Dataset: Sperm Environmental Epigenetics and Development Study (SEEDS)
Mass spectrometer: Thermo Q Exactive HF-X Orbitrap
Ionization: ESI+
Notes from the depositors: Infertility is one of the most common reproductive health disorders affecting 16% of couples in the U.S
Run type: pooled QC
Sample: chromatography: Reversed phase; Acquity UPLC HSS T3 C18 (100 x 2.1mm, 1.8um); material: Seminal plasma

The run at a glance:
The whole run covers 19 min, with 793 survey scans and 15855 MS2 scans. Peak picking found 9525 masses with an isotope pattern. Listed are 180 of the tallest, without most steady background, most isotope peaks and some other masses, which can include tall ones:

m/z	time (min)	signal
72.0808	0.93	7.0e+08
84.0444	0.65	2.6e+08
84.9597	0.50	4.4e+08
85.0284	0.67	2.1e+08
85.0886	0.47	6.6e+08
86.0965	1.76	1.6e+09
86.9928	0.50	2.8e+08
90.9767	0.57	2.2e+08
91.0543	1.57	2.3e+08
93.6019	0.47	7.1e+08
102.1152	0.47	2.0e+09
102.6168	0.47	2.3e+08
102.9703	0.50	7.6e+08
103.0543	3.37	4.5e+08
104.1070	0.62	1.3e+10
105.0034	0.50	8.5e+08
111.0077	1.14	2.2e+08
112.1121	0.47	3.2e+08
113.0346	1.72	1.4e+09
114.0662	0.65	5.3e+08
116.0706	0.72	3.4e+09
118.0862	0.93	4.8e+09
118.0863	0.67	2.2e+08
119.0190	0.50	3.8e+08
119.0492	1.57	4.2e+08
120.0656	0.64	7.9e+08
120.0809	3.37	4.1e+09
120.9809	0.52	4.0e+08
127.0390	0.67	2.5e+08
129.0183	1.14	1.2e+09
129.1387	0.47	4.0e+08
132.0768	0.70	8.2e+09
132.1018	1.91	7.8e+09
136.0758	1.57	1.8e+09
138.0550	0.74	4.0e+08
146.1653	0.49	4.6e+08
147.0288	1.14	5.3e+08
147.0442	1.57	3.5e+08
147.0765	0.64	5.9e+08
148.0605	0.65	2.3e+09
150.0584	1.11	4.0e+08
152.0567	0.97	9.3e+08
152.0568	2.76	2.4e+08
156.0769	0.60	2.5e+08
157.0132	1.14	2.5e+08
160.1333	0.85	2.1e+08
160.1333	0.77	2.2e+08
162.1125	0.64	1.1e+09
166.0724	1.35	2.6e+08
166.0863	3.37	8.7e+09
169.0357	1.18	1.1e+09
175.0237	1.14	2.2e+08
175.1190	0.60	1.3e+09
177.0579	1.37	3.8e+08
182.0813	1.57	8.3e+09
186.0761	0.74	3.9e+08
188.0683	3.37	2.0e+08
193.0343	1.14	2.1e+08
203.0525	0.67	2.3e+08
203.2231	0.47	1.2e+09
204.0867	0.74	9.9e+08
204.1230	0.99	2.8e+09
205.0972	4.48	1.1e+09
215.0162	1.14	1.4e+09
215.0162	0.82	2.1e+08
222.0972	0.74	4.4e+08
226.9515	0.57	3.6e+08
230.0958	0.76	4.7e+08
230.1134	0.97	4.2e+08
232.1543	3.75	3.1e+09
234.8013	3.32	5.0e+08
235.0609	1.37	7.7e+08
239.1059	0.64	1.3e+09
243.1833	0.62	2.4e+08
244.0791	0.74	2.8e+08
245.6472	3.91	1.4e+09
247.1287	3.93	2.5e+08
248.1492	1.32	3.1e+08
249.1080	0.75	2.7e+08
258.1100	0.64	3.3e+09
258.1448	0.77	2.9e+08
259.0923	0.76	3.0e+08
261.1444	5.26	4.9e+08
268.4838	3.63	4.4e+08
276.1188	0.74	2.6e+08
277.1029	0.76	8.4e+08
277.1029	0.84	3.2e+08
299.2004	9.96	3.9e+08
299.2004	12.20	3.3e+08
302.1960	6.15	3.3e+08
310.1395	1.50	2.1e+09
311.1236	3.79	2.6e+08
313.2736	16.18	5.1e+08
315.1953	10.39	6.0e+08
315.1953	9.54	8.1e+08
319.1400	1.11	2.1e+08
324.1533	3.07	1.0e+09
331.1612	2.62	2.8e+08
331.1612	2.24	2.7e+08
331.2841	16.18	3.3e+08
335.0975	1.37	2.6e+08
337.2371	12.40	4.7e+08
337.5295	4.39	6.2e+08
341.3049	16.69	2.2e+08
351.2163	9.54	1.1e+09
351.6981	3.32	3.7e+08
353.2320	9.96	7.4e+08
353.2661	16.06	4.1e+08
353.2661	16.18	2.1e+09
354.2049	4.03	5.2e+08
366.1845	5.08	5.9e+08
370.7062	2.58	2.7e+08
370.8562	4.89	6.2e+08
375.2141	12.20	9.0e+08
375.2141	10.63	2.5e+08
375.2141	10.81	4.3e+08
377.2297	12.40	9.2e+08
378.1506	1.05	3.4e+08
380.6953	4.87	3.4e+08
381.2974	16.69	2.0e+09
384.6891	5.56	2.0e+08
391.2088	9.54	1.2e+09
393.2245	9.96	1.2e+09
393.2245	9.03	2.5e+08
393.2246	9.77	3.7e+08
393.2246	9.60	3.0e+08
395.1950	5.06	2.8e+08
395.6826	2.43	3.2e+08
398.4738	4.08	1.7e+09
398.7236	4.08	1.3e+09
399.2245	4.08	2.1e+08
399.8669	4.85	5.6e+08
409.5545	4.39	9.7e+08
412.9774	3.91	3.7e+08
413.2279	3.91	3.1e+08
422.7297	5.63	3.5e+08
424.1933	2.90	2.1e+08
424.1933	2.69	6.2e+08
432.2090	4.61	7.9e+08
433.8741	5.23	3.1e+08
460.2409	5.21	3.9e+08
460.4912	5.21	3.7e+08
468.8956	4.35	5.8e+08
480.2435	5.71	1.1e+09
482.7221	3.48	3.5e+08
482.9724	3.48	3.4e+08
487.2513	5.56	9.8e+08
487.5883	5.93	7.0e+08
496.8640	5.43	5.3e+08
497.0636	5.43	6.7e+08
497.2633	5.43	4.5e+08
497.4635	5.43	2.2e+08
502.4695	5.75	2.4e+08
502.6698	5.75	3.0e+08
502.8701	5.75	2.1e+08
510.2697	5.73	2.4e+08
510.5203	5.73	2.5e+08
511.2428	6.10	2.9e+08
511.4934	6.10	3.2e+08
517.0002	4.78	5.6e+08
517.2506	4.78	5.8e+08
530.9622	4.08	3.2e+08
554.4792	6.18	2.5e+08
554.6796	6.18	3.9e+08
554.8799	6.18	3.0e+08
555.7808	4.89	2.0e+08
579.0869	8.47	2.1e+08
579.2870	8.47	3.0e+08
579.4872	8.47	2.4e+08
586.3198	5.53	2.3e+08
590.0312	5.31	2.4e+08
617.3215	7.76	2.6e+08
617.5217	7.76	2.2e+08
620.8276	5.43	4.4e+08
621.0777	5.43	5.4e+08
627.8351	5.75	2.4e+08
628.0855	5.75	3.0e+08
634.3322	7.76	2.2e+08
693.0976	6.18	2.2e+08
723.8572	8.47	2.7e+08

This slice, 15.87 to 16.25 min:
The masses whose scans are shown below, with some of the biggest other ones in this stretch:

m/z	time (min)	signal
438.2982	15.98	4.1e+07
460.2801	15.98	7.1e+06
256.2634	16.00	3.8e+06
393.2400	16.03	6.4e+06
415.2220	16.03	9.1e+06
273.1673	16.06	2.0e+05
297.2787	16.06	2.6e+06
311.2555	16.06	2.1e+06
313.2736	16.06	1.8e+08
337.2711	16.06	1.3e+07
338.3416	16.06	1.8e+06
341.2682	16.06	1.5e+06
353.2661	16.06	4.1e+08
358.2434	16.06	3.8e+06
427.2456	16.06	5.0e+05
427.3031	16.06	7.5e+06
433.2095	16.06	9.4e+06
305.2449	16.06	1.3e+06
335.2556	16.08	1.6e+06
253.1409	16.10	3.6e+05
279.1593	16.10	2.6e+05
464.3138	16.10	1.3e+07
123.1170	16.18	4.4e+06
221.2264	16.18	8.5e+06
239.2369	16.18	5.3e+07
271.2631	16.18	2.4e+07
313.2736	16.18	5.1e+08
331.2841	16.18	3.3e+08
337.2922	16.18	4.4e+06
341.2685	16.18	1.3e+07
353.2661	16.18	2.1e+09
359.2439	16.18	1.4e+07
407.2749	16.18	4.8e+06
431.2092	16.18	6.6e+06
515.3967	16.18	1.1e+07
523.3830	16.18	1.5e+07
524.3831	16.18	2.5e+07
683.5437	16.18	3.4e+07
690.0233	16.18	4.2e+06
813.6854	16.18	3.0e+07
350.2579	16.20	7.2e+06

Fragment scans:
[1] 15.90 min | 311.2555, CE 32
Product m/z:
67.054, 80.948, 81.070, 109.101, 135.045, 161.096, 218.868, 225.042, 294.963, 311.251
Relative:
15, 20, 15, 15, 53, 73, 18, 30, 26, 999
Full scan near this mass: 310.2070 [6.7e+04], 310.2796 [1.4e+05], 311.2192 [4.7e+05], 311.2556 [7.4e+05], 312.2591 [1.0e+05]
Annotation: Low-mass fragments fit 109.101 C8H13+, 81.070 C6H9+, 67.054 C5H7+.

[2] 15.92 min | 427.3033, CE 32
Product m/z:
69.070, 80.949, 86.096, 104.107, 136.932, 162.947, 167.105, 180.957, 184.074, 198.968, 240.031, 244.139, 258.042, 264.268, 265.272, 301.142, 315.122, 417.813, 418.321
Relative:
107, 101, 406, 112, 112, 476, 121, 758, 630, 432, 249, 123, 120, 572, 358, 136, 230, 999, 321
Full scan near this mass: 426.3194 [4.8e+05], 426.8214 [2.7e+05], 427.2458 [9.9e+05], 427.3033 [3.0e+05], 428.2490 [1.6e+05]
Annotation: Low-mass fragments fit 104.107 C5H14NO+, 86.096 C5H12N+, 69.070 C5H9+. The spectrum may be mixed.

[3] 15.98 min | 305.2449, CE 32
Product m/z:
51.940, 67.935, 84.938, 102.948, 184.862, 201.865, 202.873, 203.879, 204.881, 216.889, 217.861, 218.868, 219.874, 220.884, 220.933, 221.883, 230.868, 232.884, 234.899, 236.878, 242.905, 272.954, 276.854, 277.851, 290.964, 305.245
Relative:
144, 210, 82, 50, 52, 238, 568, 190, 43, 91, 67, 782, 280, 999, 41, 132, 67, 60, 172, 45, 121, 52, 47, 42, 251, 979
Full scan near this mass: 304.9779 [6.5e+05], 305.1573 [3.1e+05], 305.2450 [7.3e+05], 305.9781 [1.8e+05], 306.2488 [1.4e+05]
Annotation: Composition C18H34NaO2+; not identified further. Another ion of the same compound would help confirm this. Much of the strong signal is not assigned to this ion. The spectrum may be mixed.

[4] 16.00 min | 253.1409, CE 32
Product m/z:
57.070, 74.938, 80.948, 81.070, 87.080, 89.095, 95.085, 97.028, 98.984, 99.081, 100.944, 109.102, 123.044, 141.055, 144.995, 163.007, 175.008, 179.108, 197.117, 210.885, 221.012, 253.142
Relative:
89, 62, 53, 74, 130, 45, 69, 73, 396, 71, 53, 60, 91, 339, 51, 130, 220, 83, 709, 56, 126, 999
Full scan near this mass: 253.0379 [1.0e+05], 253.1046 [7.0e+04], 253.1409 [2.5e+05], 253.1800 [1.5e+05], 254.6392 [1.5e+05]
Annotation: Best ion formula, uncertain: C12H22NaO4+. (p = 0.64) The spectrum may be mixed.
Candidates for C12H22O4 [M+Na]+, with the chance of each:
  Dodecanedioic acid, O=C(O)CCCCCCCCCCC(=O)O 0.40
  not listed 0.60
Peak assignments:
  57.070 C4H9+
  81.070 C6H9+
  87.080 C5H11O+
  95.085 C7H11+
  97.028 C5H5O2+
  99.081 C6H11O+
  109.102 C8H13+
  123.044 C7H7O2+
  141.055 C7H9O3+
  179.108 C11H15O2+
  197.117 C11H17O3+
  253.142 precursor

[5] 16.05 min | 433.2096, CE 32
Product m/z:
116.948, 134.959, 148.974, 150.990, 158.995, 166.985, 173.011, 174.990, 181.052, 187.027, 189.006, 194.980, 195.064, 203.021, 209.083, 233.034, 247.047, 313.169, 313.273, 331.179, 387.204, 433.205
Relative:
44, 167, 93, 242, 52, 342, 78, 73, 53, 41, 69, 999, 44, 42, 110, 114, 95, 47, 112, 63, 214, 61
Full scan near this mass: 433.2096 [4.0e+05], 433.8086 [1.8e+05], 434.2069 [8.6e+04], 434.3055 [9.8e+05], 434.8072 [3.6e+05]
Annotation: Tentative formulas, best first: C19H34N2O7P+, score 0.11. Neutral losses: CH2O2 to 387.204.

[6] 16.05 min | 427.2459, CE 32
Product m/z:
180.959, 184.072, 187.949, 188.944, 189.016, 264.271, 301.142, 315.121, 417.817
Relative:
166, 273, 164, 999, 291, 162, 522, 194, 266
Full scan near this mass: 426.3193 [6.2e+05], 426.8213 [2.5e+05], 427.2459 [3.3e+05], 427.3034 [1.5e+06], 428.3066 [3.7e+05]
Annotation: Best ion formula, uncertain: C24H36NaO5+. The spectrum may be mixed.

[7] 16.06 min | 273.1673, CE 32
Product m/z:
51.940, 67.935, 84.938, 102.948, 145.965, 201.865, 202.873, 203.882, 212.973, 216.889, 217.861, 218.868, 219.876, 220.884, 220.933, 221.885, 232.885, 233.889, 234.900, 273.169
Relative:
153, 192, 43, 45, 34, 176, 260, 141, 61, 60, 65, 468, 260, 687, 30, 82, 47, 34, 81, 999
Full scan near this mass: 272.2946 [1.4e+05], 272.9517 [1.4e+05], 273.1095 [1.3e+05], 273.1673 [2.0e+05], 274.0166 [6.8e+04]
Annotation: Likely inorganic or metal-containing ion. (p = 0.80) The spectrum may be mixed.

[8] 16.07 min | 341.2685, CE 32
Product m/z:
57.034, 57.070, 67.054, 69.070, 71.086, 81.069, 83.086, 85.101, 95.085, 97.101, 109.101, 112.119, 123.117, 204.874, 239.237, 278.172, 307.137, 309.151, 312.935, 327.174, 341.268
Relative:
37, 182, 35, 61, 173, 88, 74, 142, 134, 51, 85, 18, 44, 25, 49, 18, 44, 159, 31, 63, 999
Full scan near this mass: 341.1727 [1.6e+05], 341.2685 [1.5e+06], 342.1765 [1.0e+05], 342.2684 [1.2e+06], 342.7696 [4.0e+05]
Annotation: Low-mass fragments fit 123.117 C9H15+, 97.101 C7H13+, 95.085 C7H11+, 85.101 C6H13+, 83.086 C6H11+, 71.086 C5H11+, 69.070 C5H9+, 67.054 C5H7+, 57.070 C4H9+, 57.034 C3H5O+.

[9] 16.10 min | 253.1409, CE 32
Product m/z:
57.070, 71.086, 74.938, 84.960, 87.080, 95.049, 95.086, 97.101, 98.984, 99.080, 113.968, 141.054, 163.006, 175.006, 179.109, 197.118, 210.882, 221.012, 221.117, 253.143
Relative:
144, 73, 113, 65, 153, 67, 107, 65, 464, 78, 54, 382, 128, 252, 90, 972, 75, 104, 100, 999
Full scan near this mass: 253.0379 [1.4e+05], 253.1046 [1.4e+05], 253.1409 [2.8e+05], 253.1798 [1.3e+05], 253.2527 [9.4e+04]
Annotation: Tentative formulas, best first: C12H22NaO4+, score 0.11. Low-mass fragments fit 99.080 C6H11O+, 95.086 C7H11+, 87.080 C5H11O+, 71.086 C5H11+, 57.070 C4H9+. The spectrum may be mixed.

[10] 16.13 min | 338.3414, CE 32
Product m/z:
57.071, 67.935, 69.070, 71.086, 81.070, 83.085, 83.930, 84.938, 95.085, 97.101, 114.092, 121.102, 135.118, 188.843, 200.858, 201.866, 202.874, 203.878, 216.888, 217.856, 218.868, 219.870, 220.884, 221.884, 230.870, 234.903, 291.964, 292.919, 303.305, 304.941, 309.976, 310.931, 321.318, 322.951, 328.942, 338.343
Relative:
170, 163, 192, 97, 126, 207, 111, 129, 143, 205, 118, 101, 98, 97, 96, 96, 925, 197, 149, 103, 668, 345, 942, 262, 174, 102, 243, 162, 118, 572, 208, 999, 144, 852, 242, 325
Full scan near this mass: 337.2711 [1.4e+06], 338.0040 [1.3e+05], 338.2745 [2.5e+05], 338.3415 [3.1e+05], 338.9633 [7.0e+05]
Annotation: Best ion formula, uncertain: C22H44NO+. Much of the strong signal is not assigned to this ion. The spectrum may be mixed.

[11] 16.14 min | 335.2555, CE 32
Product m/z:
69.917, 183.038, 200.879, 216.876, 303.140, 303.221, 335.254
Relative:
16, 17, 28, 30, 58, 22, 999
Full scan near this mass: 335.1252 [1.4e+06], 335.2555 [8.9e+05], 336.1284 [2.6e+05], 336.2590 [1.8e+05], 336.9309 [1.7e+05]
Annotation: Best ion formula, uncertain: C19H36NaO3+. Another ion of the same compound would help confirm this. The spectrum may be mixed.

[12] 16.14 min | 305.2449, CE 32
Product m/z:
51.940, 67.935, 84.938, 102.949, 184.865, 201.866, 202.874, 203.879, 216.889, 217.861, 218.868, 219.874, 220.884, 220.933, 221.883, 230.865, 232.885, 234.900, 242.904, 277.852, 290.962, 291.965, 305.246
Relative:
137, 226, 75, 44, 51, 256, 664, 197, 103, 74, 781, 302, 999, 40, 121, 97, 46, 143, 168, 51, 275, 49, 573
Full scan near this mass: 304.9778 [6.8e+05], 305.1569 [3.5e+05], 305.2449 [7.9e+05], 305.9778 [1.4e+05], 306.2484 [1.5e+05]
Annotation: Composition C18H34NaO2+; not identified further. Another ion of the same compound would help confirm this. Much of the strong signal is not assigned to this ion. The spectrum may be mixed.

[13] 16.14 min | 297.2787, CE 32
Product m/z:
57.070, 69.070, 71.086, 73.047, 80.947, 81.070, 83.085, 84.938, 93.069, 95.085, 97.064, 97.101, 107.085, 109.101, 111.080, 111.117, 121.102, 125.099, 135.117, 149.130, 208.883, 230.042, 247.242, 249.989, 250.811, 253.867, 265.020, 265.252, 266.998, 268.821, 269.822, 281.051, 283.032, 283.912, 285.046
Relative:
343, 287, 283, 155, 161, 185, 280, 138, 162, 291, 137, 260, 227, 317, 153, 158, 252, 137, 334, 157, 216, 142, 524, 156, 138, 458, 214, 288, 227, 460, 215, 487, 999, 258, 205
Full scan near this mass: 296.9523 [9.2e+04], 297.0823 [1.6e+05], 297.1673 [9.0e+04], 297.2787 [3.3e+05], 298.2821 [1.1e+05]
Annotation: Best ion formula, uncertain: C19H37O2+. The spectrum may be mixed.

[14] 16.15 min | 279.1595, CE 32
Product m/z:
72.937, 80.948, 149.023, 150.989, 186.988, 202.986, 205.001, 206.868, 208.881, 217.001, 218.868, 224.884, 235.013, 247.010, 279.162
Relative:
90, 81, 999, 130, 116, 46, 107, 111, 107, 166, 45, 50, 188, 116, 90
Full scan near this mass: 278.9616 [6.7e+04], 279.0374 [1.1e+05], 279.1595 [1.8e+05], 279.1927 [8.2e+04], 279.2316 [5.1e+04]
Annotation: Composition C16H23O4+; not identified further. The spectrum may be mixed.

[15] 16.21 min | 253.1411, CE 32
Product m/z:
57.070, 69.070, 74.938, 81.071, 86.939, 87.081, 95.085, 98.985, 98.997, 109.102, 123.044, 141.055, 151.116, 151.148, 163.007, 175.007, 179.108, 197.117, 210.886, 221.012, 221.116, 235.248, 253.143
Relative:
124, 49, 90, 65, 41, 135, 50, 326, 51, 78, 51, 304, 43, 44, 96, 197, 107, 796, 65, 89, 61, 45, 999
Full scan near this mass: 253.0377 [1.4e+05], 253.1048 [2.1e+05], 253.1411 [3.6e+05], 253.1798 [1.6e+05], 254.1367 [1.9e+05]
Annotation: Low-mass fragments fit 151.148 C11H19+, 109.102 C8H13+, 95.085 C7H11+, 87.081 C5H11O+, 69.070 C5H9+, 57.070 C4H9+. The spectrum may be mixed.

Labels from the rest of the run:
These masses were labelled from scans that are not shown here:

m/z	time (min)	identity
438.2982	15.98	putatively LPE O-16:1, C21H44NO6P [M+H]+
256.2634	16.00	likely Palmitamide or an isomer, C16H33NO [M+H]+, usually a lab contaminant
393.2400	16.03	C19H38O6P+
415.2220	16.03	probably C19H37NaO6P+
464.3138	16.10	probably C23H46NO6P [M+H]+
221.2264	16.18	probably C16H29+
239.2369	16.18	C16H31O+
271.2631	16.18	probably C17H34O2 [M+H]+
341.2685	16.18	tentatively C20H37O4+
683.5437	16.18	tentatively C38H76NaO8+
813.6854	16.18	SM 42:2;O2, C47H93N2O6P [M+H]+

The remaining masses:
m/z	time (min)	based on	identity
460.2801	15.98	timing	probably [M+Na]+ of the molecule that gives 438.2982 (putatively LPE O-16:1)
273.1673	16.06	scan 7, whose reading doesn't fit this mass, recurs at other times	unknown (perhaps background, or a peak's tail)
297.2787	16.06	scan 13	tentatively C19H37O2+ (the spectrum may be mixed)
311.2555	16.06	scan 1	unknown
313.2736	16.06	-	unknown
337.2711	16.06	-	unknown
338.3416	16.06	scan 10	tentatively C22H44NO+ (the spectrum may be mixed)
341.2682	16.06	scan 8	unknown
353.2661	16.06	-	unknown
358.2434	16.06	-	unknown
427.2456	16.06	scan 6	tentatively C24H36NaO5+ (the spectrum may be mixed)
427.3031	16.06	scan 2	unknown
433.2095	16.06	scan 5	unknown
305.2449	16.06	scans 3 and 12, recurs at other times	probably C18H34NaO2+ (the spectrum may be mixed) (perhaps background, or a peak's tail)
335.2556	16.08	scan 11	tentatively C19H36NaO3+ (the spectrum may be mixed)
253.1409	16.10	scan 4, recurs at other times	tentatively C12H22NaO4+ (the spectrum may be mixed) (perhaps background, or a peak's tail)
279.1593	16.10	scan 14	probably C16H23O4+ (the spectrum may be mixed)
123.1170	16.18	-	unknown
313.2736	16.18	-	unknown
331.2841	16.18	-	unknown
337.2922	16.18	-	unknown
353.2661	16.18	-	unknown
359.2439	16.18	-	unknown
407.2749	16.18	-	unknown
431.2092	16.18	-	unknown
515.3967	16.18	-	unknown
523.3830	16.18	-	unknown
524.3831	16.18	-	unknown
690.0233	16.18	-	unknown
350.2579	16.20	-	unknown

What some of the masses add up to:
- At 15.98 min, 2 masses probably come from one molecule, putatively LPE O-16:1 (C21H44NO6P): 438.2982 [M+H]+ and 460.2801 [M+Na]+.